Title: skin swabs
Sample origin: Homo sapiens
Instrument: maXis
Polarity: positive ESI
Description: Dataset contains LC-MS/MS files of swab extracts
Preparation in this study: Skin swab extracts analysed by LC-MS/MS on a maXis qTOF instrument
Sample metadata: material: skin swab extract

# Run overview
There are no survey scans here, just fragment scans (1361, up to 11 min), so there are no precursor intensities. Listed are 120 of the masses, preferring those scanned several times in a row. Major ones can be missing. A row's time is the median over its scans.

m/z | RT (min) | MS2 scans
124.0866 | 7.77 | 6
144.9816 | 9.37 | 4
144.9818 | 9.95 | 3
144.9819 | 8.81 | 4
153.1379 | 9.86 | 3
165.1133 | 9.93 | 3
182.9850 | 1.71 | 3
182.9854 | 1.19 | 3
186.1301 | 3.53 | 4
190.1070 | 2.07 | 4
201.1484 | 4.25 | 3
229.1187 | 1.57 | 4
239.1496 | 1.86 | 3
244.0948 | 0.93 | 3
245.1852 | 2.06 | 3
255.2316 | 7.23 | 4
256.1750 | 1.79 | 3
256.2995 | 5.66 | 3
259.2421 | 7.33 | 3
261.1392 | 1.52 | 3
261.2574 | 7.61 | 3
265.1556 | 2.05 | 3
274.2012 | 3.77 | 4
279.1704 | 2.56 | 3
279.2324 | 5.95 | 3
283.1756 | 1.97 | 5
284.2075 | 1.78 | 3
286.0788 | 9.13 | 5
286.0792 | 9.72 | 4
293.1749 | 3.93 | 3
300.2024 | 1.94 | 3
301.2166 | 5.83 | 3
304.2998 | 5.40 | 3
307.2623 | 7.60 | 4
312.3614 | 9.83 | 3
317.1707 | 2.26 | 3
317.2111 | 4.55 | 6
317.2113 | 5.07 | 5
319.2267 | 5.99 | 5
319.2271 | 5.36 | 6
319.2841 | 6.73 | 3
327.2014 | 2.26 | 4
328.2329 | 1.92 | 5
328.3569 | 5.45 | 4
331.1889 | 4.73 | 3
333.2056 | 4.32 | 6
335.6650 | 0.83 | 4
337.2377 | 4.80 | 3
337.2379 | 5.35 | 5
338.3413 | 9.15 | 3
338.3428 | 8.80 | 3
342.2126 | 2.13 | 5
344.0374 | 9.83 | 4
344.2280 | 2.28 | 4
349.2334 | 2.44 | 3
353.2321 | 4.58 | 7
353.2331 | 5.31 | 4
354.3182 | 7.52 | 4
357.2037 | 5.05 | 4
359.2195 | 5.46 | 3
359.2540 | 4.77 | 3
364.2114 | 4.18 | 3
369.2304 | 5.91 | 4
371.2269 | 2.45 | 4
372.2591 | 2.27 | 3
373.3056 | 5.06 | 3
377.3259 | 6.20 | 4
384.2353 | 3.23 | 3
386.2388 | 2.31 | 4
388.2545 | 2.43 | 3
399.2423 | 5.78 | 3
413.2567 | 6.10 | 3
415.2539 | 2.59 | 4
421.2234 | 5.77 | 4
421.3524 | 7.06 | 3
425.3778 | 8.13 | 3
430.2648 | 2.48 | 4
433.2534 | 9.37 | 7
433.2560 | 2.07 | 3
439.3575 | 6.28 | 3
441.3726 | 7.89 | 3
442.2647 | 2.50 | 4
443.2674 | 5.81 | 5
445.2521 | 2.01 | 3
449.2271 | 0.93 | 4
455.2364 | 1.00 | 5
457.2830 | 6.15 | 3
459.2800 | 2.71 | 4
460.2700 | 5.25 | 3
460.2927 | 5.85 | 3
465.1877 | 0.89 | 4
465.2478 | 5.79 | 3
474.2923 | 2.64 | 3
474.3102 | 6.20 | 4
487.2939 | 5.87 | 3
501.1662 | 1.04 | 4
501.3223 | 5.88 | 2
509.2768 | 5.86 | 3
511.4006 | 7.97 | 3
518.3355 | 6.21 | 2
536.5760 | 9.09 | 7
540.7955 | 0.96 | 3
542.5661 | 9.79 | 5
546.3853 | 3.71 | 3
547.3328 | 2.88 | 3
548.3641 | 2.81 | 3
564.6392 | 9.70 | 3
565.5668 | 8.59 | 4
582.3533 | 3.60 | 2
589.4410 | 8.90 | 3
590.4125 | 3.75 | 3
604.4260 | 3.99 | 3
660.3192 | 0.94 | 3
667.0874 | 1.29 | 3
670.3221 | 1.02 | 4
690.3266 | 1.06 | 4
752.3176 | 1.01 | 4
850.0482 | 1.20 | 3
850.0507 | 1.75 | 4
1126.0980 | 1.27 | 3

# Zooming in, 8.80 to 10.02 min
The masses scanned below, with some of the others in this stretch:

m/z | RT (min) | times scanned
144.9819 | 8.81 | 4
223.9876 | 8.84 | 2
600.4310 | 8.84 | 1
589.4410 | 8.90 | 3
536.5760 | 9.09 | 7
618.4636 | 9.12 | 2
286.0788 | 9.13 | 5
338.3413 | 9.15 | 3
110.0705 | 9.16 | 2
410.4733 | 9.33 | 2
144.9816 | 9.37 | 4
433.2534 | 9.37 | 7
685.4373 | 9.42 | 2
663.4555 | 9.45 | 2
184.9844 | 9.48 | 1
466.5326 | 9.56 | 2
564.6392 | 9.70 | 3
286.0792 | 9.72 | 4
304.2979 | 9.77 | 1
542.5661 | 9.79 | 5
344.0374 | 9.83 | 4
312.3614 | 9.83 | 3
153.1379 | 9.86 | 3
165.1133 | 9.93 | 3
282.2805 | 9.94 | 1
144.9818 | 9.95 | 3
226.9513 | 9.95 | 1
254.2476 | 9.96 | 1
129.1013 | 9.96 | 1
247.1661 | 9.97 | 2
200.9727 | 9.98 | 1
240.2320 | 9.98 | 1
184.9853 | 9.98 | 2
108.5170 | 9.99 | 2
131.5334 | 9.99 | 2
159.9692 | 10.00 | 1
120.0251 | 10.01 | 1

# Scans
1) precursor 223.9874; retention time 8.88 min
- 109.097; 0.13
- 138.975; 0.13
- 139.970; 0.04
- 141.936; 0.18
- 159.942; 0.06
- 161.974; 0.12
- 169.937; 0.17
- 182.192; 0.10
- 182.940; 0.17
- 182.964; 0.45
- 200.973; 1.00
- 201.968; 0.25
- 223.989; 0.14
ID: Reads as inorganic or metal-containing ion. This scan alone may not settle the call. Confidence 0.68.

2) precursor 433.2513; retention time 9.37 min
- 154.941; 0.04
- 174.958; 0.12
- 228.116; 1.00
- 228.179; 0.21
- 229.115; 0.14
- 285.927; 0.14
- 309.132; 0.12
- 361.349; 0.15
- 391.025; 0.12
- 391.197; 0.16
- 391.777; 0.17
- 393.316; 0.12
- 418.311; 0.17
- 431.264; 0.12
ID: Ion formula probably C18H38N2NaO8+. Another ion of the same compound would help confirm this.

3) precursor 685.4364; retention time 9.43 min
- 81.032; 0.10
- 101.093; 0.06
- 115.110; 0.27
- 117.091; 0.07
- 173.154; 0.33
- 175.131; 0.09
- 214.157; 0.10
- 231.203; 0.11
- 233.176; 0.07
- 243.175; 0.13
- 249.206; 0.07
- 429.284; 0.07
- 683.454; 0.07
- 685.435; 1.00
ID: Ion formula C42H63NaO4P+; adduct and structure open. Another ion of the same compound would help confirm this.

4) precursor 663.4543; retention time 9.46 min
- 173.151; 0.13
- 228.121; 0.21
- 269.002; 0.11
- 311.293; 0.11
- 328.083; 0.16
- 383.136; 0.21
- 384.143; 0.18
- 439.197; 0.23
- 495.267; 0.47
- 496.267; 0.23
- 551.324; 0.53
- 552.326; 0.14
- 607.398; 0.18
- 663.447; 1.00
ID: Tentatively Tris(2,4-di-tert-butylphenyl)phosphate, CC(C)(C)c1ccc(OP(=O)(Oc2ccc(C(C)(C)C)cc2C(C)(C)C)Oc2ccc(C(C)(C)C)cc2C(C)(C)C)c(C(C)(C)C)c1 or a related isomer (C42H63O4P, [M+H]+).

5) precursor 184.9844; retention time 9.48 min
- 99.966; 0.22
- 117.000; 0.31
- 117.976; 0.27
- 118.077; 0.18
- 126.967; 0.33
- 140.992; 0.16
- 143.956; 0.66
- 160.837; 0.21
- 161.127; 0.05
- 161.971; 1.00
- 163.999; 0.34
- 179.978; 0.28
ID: Reads as inorganic or metal-containing ion. This scan alone may not settle the call. Confidence 0.78.

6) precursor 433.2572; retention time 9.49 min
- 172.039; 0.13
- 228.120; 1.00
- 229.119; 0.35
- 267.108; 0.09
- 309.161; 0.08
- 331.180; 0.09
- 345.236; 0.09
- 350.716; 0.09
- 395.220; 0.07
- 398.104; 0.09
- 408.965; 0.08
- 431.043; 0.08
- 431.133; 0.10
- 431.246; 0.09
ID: Tentatively Dexpanthenol, CC(C)(CO)C(O)C(=O)NCCCO (C9H19NO4, [2M+Na]+). Another ion of the same compound would help confirm this. Confidence 0.54.
Peak assignments: 267.108 C10H19O8+; 331.180 C13H28N2NaO6+

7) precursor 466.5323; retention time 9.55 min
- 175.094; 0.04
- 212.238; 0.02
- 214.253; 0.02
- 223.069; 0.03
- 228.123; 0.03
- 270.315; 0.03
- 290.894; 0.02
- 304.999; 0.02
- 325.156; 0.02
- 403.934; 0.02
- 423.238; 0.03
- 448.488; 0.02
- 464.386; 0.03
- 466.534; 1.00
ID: Ion formula probably C32H68N+. This scan alone may not settle the call.

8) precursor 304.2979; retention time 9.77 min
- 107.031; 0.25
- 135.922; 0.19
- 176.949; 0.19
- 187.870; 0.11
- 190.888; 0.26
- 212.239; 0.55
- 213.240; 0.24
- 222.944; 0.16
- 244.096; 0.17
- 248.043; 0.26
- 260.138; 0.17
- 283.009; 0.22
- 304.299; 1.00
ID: Ion formula C21H38N+; adduct and structure open. This scan alone may not settle the call. Some main peaks are unassigned, so the spectrum may be mixed.

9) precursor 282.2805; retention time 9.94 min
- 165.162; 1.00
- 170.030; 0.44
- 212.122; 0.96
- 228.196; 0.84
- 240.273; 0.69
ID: Ion formula probably C18H36NO+. This scan alone may not settle the call.

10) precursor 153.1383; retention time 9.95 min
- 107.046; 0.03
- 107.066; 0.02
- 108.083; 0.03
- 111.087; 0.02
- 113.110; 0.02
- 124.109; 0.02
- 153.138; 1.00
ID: Ion formula C9H17N2+; adduct and structure open. This scan alone may not settle the call.

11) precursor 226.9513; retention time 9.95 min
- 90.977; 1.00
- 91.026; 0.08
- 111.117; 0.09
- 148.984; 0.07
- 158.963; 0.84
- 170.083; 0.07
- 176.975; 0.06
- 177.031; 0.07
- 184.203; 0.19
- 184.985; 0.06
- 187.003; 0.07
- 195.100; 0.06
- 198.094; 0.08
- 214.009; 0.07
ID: Reads as salt cluster ion. Confidence 0.80.

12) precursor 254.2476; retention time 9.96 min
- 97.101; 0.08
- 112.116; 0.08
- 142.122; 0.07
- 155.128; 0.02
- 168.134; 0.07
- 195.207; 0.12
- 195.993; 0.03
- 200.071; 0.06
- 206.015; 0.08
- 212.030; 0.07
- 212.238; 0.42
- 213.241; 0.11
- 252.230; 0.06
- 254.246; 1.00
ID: C16H32NO+; most likely C16H31NO as [M+H]+. No structure assigned.

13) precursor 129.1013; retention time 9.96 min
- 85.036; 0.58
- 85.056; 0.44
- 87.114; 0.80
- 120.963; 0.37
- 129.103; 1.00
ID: Ion formula probably C6H13N2O+. Some main peaks are unassigned, so the spectrum may be mixed.

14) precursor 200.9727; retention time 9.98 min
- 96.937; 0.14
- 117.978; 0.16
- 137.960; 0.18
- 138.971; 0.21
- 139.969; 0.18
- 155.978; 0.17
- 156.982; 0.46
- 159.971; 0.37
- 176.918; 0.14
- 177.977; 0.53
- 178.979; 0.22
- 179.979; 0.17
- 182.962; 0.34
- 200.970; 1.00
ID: Mass differences fit H2O to 182.962, CO2 to 156.982.

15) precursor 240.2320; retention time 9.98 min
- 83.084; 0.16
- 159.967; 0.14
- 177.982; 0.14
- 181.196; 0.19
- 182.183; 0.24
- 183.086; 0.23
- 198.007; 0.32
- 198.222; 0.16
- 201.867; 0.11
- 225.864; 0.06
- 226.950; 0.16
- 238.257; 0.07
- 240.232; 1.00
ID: Ion formula C15H30NO+; adduct and structure open. This scan alone may not settle the call.

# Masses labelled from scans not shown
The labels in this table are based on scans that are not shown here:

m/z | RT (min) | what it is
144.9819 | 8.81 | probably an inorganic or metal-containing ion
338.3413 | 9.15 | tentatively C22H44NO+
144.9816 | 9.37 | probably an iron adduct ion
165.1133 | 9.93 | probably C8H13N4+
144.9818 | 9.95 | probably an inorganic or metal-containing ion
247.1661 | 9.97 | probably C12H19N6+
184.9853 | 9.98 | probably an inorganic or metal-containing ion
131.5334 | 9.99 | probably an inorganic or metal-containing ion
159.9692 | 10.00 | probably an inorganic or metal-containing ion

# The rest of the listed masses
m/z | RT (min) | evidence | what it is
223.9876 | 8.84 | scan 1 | probably an inorganic or metal-containing ion
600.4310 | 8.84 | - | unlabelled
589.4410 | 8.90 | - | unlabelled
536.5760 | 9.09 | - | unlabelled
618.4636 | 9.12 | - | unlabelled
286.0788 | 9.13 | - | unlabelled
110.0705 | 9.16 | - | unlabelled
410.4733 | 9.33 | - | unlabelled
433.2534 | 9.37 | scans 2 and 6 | tentatively Dexpanthenol, C9H19NO4 [2M+Na]+
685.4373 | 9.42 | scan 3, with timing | probably [M+Na]+ of the molecule that gives 663.4555 (tentatively Tris(2,4-di-tert-butylphenyl)phosphate or an isomer), usually a lab contaminant
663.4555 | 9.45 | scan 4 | tentatively Tris(2,4-di-tert-butylphenyl)phosphate or an isomer, C42H63O4P [M+H]+, usually a lab contaminant
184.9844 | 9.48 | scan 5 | probably an inorganic or metal-containing ion
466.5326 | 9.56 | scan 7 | tentatively C32H68N+
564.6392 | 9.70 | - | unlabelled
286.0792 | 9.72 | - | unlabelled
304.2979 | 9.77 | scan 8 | probably C21H38N+ (the spectrum may be mixed)
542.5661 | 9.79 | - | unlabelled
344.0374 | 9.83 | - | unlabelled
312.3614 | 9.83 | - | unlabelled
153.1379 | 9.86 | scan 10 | probably C9H17N2+
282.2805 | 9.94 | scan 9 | tentatively C18H36NO+
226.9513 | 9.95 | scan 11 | probably a salt cluster ion
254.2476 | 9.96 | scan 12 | probably C16H31NO [M+H]+
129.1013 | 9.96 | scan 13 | tentatively C6H13N2O+ (the spectrum may be mixed)
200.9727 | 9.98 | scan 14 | unlabelled
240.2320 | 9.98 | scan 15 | probably C15H30NO+
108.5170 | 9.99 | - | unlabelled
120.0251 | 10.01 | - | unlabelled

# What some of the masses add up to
- At 9.45 min, 2 masses probably come from one molecule, tentatively Tris(2,4-di-tert-butylphenyl)phosphate or an isomer (C42H63O4P), usually a lab contaminant: 663.4555 [M+H]+ and 685.4373 [M+Na]+.